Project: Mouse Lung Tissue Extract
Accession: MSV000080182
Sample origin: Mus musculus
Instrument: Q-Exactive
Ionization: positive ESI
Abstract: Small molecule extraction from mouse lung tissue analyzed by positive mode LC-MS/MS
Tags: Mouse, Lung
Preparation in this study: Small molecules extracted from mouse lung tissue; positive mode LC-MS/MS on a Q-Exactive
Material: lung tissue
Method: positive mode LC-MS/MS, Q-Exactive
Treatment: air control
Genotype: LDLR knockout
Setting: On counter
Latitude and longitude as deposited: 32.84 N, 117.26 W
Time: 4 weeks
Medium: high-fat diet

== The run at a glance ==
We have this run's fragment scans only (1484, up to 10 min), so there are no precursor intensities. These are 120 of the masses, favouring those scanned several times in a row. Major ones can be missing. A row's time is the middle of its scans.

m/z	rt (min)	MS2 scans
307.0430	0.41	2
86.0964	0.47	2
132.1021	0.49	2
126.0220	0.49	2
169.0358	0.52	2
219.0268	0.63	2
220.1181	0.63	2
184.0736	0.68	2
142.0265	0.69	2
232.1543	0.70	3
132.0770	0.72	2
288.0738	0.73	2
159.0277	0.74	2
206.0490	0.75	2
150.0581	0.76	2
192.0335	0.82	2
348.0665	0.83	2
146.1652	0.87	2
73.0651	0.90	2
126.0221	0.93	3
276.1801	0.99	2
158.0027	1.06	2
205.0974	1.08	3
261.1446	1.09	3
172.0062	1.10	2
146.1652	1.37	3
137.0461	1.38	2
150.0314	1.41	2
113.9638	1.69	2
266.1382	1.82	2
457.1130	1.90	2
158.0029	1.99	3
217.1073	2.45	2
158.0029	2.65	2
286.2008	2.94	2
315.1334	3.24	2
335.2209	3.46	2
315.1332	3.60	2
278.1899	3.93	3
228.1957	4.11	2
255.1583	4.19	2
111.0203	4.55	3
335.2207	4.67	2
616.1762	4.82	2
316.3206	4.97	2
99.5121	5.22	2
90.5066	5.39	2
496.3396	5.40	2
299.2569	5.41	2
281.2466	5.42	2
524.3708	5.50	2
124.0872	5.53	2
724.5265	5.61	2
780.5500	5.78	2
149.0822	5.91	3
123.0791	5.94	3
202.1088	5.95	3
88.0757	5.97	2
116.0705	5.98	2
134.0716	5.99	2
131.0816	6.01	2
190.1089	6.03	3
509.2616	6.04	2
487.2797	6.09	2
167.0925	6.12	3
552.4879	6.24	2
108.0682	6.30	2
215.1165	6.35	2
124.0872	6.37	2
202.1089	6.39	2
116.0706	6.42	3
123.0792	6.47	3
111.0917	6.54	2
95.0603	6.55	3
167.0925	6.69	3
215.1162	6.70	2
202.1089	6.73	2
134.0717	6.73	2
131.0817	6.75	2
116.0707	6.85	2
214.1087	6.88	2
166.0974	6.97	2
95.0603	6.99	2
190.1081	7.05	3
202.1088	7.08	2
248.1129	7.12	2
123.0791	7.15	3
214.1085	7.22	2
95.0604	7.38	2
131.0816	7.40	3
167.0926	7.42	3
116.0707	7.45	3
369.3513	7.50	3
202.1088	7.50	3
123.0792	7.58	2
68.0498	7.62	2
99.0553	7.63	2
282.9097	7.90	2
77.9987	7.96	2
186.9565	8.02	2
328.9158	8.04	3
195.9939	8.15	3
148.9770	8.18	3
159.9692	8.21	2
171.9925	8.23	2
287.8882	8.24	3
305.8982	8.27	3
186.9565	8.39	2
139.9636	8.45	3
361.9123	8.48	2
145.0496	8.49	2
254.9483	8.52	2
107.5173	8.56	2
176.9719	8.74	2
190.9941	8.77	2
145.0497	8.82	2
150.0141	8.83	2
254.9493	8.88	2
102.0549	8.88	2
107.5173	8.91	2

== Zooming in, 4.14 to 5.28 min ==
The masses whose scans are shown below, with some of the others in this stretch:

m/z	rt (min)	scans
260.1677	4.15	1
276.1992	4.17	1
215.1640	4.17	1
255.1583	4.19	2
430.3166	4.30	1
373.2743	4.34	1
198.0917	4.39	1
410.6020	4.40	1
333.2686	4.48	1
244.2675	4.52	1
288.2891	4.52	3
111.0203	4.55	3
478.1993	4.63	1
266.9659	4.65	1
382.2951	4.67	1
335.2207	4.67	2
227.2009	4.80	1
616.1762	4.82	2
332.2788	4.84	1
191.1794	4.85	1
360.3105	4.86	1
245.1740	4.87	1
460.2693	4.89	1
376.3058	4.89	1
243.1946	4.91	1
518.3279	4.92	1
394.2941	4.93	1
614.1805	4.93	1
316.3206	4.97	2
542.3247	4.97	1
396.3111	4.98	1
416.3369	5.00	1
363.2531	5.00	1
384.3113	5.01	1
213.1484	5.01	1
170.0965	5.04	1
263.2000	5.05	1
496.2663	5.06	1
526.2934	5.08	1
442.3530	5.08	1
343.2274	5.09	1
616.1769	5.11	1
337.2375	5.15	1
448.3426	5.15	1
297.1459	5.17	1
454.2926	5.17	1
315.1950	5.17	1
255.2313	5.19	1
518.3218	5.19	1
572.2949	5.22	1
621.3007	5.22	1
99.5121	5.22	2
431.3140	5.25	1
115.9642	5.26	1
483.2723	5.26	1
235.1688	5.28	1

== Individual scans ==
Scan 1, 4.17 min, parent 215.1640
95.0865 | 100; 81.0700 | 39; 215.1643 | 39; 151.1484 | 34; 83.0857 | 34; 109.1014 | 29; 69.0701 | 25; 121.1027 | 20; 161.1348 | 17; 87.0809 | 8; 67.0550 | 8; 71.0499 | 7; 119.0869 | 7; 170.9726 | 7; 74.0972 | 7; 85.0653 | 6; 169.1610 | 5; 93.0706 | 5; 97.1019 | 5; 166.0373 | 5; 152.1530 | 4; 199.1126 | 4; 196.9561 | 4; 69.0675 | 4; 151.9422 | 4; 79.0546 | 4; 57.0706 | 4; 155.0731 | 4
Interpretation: Likely formula C12H22O3 ([M+H]+, ion C12H23O3+). Estimated probability 0.85.
Peak assignments: 67.0550 C5H7+ (C7H16O3 lost); 69.0701 C5H9+ (C7H14O3 lost); 71.0499 C4H7O+ (C8H16O2 lost); 81.0700 C6H9+ (C6H14O3 lost); 83.0857 C6H11+ (C6H12O3 lost); 85.0653 C5H9O+ (C7H14O2 lost); 87.0809 C5H11O+ (C7H12O2 lost); 93.0706 C7H9+; 95.0865 C7H11+ (C5H12O3 lost); 97.1019 C7H13+ (C5H10O3 lost); 109.1014 C8H13+ (C4H10O3 lost); 151.1484 C11H19+ (CH2O2 + H2O lost); 215.1643 C12H23O3+ precursor

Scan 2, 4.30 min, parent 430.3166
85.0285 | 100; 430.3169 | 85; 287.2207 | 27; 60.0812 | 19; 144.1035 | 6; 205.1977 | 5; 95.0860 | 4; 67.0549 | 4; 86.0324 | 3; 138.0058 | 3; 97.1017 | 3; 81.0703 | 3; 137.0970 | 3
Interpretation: Lipid: CAR 16:1;O2 (C23H43NO6, [M+H]+).
Peak assignments: 60.0812 C3H10N+; 85.0285 C4H5O2+; 287.2207 C16H31O4+ (C7H13NO2 lost); 430.3169 C23H44NO6+ precursor

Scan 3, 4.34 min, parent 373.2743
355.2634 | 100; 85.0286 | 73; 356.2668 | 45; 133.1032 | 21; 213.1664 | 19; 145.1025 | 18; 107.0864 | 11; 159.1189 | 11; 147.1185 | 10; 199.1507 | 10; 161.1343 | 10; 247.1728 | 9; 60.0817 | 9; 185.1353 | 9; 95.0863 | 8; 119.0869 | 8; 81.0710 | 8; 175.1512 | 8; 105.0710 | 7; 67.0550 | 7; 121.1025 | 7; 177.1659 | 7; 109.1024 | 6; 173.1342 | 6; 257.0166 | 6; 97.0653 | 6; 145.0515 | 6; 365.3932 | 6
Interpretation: Composition C24H37O3+; not identified further. Estimated probability 0.98. Likely class: Steroids and steroid derivatives.
Peak assignments: 67.0550 C5H7+; 81.0710 C6H9+; 85.0286 C4H5O2+; 95.0863 C7H11+; 97.0653 C6H9O+; 105.0710 C8H9+; 107.0864 C8H11+; 109.1024 C8H13+; 355.2634 C24H35O2+ (H2O lost)

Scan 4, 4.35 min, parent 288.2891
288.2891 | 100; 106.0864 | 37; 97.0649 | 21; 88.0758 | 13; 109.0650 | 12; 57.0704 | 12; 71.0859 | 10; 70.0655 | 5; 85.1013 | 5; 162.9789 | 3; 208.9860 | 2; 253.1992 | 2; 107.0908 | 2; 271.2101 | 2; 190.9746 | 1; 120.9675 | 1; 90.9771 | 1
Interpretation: Composition C17H38NO2+; not identified further. Estimated probability 1.00. Likely class: Fatty Acyls.
Peak assignments: 57.0704 C4H9+; 71.0859 C5H11+; 85.1013 C6H13+; 97.0649 C6H9O+; 288.2891 C17H38NO2+ precursor

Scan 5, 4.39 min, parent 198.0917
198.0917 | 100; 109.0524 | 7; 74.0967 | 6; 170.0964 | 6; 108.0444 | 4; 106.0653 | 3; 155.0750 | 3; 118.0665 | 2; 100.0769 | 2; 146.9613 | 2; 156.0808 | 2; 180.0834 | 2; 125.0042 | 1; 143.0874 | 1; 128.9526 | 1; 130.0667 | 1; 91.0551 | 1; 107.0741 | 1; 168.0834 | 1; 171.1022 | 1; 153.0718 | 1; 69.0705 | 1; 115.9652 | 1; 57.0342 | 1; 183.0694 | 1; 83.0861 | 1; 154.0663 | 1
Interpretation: Composition C13H12NO+; not identified further.

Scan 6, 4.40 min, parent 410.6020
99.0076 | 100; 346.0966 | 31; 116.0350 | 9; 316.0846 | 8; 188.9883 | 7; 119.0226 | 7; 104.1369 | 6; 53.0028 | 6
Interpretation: By mass alone: 116.0350 C4H6NO3+, 99.0076 C4H3O3+.

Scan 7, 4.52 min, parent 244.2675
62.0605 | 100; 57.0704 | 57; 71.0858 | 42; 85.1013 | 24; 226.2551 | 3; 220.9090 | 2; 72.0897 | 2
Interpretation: Unknown.

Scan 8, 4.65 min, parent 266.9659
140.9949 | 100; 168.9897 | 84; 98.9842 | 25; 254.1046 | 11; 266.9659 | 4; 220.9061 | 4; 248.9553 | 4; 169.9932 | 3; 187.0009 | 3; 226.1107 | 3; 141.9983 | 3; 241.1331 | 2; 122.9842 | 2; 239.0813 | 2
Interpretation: Likely 2,3-Bisphosphoglyceric acid, O=C(O)C(COP(=O)(O)O)OP(=O)(O)O (C3H8O10P2, [M+H]+). Estimated probability 0.76. Likely class: Organic phosphonic acids and derivatives.
Candidates for C3H8O10P2 [M+H]+, with the chance of each: 76% 2,3-Bisphosphoglyceric acid, O=C(O)C(COP(=O)(O)O)OP(=O)(O)O; 9% 1,3-Bisphosphoglyceric acid, O=C(OP(=O)(O)O)C(O)COP(=O)(O)O; 3% (1,2-dihydroxy-3-oxo-3-phosphonooxypropyl)phosphonic acid, O=C(OP(=O)(O)O)C(O)C(O)P(=O)(O)O; 12% other
Peak assignments: 98.9842 H4O4P+ (C3H5O6P lost); 140.9949 C2H6O5P+ (CH3O5P lost); 168.9897 C3H6O6P+ (H3PO4 lost); 248.9553 C3H7O9P2+ (H2O lost); 266.9659 C3H9O10P2+ precursor

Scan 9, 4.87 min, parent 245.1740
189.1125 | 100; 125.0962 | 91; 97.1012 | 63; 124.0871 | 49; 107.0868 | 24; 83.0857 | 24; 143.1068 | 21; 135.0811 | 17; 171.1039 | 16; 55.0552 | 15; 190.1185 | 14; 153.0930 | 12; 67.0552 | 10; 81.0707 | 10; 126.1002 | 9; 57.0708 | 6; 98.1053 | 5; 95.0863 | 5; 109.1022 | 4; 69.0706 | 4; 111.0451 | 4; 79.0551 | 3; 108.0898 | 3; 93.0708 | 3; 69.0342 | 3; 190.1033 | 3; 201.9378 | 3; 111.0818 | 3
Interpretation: Likely formula C13H24O4 ([M+H]+, ion C13H25O4+). Estimated probability 0.98. Likely class: Fatty Acyls.
Candidates for C13H24O4 [M+H]+, with the chance of each: 16% 9-butoxy-9-oxononanoic acid, CCCCOC(=O)CCCCCCCC(=O)O (in silico); 84% other
Peak assignments: 55.0552 C4H7+ (C9H18O4 lost); 57.0708 C4H9+ (C9H16O4 lost); 67.0552 C5H7+ (C8H18O4 lost); 69.0706 C5H9+ (C8H16O4 lost); 81.0707 C6H9+ (C7H16O4 lost); 83.0857 C6H11+ (C7H14O4 lost); 95.0863 C7H11+ (C6H14O4 lost); 97.1012 C7H13+ (C6H12O4 lost); 109.1022 C8H13+ (C5H12O4 lost); 111.0451 C6H7O2+; 125.0962 C8H13O+ (C5H12O3 lost); 143.1068 C8H15O2+ (C5H10O2 lost); 189.1125 C9H17O4+ (C4H8 lost)

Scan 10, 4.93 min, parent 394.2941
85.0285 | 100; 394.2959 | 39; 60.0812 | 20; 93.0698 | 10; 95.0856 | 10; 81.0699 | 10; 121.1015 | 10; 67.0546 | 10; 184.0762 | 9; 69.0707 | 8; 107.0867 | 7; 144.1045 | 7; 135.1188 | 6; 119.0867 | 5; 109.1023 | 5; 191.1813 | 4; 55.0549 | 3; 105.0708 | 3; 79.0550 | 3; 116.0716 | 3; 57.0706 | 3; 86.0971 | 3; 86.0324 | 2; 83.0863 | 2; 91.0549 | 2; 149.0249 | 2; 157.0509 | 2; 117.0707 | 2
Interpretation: Composition C23H40NO4+; not identified further. Estimated probability 1.00. Likely class: Fatty Acyls.
Peak assignments: 60.0812 C3H10N+; 67.0546 C5H7+; 69.0707 C5H9+; 81.0699 C6H9+; 85.0285 C4H5O2+; 93.0698 C7H9+; 95.0856 C7H11+; 107.0867 C8H11+; 109.1023 C8H13+; 119.0867 C9H11+; 121.1015 C9H13+; 184.0762 C12H10NO+; 394.2959 C23H40NO4+ precursor

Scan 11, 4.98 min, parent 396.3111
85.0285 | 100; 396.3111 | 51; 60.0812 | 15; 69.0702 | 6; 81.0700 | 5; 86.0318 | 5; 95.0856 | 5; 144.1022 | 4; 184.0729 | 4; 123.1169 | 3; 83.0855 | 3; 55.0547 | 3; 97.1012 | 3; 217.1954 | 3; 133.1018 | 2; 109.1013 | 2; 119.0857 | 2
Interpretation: Composition C23H42NO4+; not identified further. Estimated probability 1.00. Likely class: Fatty Acyls.
Peak assignments: 60.0812 C3H10N+; 69.0702 C5H9+; 81.0700 C6H9+; 85.0285 C4H5O2+; 95.0856 C7H11+; 144.1022 C7H14NO2+; 396.3111 C23H42NO4+ precursor

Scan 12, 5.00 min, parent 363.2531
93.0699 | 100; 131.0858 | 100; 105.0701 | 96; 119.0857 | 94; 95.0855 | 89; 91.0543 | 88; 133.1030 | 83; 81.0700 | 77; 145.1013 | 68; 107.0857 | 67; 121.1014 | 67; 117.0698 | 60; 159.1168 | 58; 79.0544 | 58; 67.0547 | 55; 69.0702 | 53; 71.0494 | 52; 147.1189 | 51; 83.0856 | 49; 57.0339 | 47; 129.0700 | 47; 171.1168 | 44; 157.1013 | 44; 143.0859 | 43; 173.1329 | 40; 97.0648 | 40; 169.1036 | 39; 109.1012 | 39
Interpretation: Level 3: related to the [M+H]+ ion of 7-hydroxy-1,4a-dimethyl-9-oxo-7-propan-2-yl-2,3,4,4b,5,6,10,10a-octahydrophenanthrene-1-carboxylic acid, CC(C)C1(O)C=C2C(=O)CC3C(C)(C(=O)O)CCCC3(C)C2CC1, with +C2H4 (+28.0313 Da). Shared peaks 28, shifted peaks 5. So [M+H]+ of C22H34O4. Treat the relationship as a lead only.
Peak assignments: 67.0547 C5H7+; 69.0702 C5H9+; 79.0544 C6H7+; 81.0700 C6H9+; 83.0856 C6H11+; 91.0543 C7H7+; 93.0699 C7H9+; 95.0855 C7H11+; 97.0648 C6H9O+; 105.0701 C8H9+; 107.0857 C8H11+; 109.1012 C8H13+; 117.0698 C9H9+; 119.0857 C9H11+; 121.1014 C9H13+; 129.0700 C10H9+; 131.0858 C10H11+; 143.0859 C11H11+; 145.1013 C11H13+; 157.1013 C12H13+; 159.1168 C12H15+; 171.1168 C13H15+ (C9H20O4 lost); 173.1329 C13H17+ (C9H18O4 lost)

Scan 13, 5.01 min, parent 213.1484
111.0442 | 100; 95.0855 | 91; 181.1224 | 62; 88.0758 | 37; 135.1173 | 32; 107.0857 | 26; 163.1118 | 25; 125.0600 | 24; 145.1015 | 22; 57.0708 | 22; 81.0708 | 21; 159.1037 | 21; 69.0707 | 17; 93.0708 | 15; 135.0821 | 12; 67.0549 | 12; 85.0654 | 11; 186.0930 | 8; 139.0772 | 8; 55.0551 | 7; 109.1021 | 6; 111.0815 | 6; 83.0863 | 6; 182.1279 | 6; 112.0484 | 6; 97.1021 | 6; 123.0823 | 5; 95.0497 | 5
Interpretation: Likely formula C12H20O3 ([M+H]+, ion C12H21O3+). Estimated probability 0.93.
Peak assignments: 55.0551 C4H7+ (C8H14O3 lost); 57.0708 C4H9+ (C8H12O3 lost); 67.0549 C5H7+ (C7H14O3 lost); 69.0707 C5H9+ (C7H12O3 lost); 81.0708 C6H9+ (C6H12O3 lost); 83.0863 C6H11+ (C6H10O3 lost); 85.0654 C5H9O+ (C7H12O2 lost); 93.0708 C7H9+ (C5H12O3 lost); 95.0497 C6H7O+ (C6H14O2 lost); 95.0855 C7H11+ (C5H10O3 lost); 97.1021 C7H13+ (C5H8O3 lost); 107.0857 C8H11+ (C4H10O3 lost); 109.1021 C8H13+ (C4H8O3 lost); 111.0442 C6H7O2+ (C6H14O lost); 111.0815 C7H11O+ (C5H10O2 lost); 125.0600 C7H9O2+ (C5H12O lost); 135.1173 C10H15+ (C2H6O3 lost); 145.1015 C11H13+; 163.1118 C11H15O+; 181.1224 C11H17O2+ (CH4O lost)

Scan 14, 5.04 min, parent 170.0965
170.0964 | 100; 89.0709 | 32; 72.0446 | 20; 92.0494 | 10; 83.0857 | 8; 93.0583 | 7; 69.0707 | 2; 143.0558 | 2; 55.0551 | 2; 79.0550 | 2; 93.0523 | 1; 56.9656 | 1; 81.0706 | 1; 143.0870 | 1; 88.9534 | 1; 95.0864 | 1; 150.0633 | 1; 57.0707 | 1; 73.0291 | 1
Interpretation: Composition C12H12N+; not identified further.

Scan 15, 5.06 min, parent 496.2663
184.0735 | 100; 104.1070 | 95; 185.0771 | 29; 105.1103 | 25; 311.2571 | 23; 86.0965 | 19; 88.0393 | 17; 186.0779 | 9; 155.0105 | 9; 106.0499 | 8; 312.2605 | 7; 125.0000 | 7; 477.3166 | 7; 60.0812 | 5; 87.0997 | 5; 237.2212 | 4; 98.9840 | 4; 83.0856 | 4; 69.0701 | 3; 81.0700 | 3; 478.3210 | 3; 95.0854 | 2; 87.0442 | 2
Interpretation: A weak lead: LPS 16:1, C22H42NO9P, [M+H]+. Estimated probability 0.52.
Peak assignments: 60.0812 C3H10N+; 86.0965 C5H12N+; 88.0393 C3H6NO2+; 104.1070 C5H14NO+; 106.0499 C3H8NO3+; 125.0000 C2H6O4P+; 155.0105 C3H8O5P+; 184.0735 C5H15NO4P+; 311.2571 C19H35O3+ (C3H8NO6P lost)

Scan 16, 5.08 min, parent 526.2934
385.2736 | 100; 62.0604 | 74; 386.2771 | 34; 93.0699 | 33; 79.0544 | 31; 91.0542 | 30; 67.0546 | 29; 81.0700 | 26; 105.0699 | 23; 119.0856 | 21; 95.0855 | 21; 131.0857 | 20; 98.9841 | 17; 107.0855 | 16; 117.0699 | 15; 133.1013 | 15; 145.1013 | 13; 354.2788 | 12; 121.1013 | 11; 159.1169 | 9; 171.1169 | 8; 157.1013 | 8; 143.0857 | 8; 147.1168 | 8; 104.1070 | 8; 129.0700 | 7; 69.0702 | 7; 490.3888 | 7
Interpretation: LPE 22:6, C27H44NO7P, [M+H]+; lysophosphatidylethanolamine by its class-specific fragments. Double-bond position and branching are not determined.
Peak assignments: 62.0604 C2H8NO+; 67.0546 C5H7+; 69.0702 C5H9+; 79.0544 C6H7+; 81.0700 C6H9+; 91.0542 C7H7+; 93.0699 C7H9+; 95.0855 C7H11+; 98.9841 H4O4P+; 105.0699 C8H9+; 107.0855 C8H11+; 117.0699 C9H9+; 119.0856 C9H11+; 121.1013 C9H13+; 129.0700 C10H9+; 131.0857 C10H11+; 133.1013 C10H13+; 143.0857 C11H11+; 145.1013 C11H13+; 147.1168 C11H15+; 157.1013 C12H13+; 159.1169 C12H15+; 171.1169 C13H15+; 385.2736 C25H37O3+ (C2H8NO4P lost)

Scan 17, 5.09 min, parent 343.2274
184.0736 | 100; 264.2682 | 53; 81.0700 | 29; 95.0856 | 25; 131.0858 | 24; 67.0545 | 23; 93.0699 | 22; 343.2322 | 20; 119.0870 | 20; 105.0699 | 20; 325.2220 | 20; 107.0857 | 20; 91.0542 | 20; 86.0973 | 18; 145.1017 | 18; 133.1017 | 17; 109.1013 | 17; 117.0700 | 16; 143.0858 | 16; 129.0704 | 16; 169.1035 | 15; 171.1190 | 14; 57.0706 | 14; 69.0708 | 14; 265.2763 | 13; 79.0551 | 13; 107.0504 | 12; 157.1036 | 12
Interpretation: By mass alone: 145.1017 C11H13+, 143.0858 C11H11+, 133.1017 C10H13+, 131.0858 C10H11+, 129.0704 C10H9+, 117.0700 C9H9+, 109.1013 C8H13+, 107.0857 C8H11+, 107.0504 C7H7O+, 105.0699 C8H9+, 95.0856 C7H11+, 93.0699 C7H9+, 91.0542 C7H7+, 86.0973 C5H12N+, 81.0700 C6H9+, 79.0551 C6H7+, 69.0708 C5H9+, 67.0545 C5H7+, 57.0706 C4H9+.

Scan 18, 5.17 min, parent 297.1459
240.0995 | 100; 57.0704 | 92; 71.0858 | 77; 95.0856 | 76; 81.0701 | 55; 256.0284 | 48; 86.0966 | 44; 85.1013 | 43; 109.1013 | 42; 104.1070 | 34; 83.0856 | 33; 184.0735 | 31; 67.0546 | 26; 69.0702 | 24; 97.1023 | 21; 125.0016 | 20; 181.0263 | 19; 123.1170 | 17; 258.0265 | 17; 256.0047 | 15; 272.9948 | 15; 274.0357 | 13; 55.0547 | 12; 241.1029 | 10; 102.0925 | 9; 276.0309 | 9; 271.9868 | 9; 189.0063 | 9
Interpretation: By mass alone: 123.1170 C9H15+, 109.1013 C8H13+, 104.1070 C5H14NO+, 102.0925 C5H12NO+, 97.1023 C7H13+, 95.0856 C7H11+, 86.0966 C5H12N+, 85.1013 C6H13+, 83.0856 C6H11+, 81.0701 C6H9+, 71.0858 C5H11+, 69.0702 C5H9+, 67.0546 C5H7+, 57.0704 C4H9+, 55.0547 C4H7+.

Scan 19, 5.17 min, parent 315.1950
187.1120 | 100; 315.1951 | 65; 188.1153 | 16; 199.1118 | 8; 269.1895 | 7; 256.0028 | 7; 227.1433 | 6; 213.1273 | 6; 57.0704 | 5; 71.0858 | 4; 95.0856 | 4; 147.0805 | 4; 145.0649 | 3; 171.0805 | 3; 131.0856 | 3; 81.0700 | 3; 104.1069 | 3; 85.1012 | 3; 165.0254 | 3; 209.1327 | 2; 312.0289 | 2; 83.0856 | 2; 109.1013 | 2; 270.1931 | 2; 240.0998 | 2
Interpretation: C20H26O3, seen as [M+H]+. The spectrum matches 1,4a-dimethyl-9-oxo-7-propan-2-yl-3,4,10,10a-tetrahydro-2H-phenanthrene-1-carboxylic acid, OC(=O)C1(C)CCCC2(C)c3ccc(C(C)C)cc3C(=O)CC12 (MSI level 2). Class: Lipids and lipid-like molecules / Prenol lipids.
Peak assignments: 131.0856 C10H11+ (C10H16O3 lost); 145.0649 C10H9O+ (C10H18O2 lost); 147.0805 C10H11O+ (C10H16O2 lost); 171.0805 C12H11O+ (C8H16O2 lost); 187.1120 C13H15O+ (C7H12O2 lost); 199.1118 C14H15O+ (C6H12O2 lost); 209.1327 C16H17+ (C4H10O3 lost); 213.1273 C15H17O+ (C5H10O2 lost); 227.1433 C16H19O+ (C4H8O2 lost); 269.1895 C19H25O+ (CH2O2 lost); 315.1951 C20H27O3+ precursor

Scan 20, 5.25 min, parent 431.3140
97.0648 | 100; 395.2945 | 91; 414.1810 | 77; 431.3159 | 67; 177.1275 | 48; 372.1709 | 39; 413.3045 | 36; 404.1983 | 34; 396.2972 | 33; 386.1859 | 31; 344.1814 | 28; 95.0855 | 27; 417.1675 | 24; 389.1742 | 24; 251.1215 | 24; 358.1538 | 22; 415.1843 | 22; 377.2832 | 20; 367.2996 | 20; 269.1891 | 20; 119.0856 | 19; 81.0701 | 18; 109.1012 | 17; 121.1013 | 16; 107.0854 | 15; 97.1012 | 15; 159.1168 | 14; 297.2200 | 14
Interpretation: Best ion formula, uncertain: C27H43O4+. This scan alone may not settle the call. Estimated probability 0.78.
Peak assignments: 81.0701 C6H9+; 95.0855 C7H11+; 97.0648 C6H9O+; 97.1012 C7H13+; 107.0854 C8H11+; 109.1012 C8H13+; 119.0856 C9H11+; 121.1013 C9H13+; 159.1168 C12H15+; 177.1275 C12H17O+; 269.1891 C19H25O+ (C8H18O3 lost); 297.2200 C21H29O+ (C6H14O3 lost); 367.2996 C26H39O+ (CH2O2 + H2O lost); 377.2832 C27H37O+ (3 H2O lost); 395.2945 C27H39O2+ (2 H2O lost); 413.3045 C27H41O3+ (H2O lost); 431.3159 C27H43O4+ precursor

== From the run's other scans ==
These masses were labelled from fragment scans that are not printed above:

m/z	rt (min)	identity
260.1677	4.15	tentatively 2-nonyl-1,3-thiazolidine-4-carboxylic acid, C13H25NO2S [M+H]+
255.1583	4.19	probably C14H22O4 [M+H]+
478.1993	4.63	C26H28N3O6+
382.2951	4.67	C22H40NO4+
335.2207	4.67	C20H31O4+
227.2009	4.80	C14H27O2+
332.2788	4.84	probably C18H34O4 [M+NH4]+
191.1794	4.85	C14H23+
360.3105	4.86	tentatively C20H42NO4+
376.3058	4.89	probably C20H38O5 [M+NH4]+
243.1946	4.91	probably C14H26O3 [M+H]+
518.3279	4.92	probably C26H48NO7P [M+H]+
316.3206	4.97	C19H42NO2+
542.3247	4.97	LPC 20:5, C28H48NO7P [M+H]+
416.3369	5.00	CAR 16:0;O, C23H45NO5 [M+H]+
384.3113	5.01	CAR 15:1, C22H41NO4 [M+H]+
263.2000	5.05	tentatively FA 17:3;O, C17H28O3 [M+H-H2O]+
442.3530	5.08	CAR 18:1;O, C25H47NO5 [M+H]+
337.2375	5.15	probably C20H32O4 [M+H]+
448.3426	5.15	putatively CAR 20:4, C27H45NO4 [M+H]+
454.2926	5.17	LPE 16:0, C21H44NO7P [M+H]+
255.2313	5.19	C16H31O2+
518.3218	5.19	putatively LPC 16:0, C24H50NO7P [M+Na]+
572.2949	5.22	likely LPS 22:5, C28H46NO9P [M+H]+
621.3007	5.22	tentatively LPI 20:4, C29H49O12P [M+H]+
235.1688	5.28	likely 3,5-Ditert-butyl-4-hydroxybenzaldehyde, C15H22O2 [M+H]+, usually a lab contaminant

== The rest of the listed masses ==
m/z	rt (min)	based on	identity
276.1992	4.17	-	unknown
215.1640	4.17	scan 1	probably C12H22O3 [M+H]+
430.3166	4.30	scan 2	CAR 16:1;O2, C23H43NO6 [M+H]+
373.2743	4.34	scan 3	C24H37O3+
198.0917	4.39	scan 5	probably C13H12NO+
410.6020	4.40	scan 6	unknown
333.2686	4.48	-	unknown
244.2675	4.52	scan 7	unknown
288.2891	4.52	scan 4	C17H38NO2+
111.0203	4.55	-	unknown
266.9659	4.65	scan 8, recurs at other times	likely 2,3-Bisphosphoglyceric acid, C3H8O10P2 [M+H]+ (perhaps background, or a peak's tail)
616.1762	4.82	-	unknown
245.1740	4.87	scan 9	probably C13H24O4 [M+H]+
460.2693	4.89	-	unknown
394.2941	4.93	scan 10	C23H40NO4+
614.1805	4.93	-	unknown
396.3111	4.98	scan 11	C23H42NO4+
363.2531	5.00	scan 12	probably C22H34O4 [M+H]+
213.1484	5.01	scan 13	probably C12H20O3 [M+H]+
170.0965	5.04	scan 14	probably C12H12N+
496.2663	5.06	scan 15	tentatively LPS 16:1, C22H42NO9P [M+H]+
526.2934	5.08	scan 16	LPE 22:6, C27H44NO7P [M+H]+
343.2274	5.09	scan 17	unknown
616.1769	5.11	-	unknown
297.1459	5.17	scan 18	unknown
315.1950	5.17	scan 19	putatively 1,4a-dimethyl-9-oxo-7-propan-2-yl-3,4,10,10a-tetrahydro-2H-phenanthrene-1-carboxylic acid, C20H26O3 [M+H]+
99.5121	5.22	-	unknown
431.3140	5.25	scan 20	tentatively C27H43O4+
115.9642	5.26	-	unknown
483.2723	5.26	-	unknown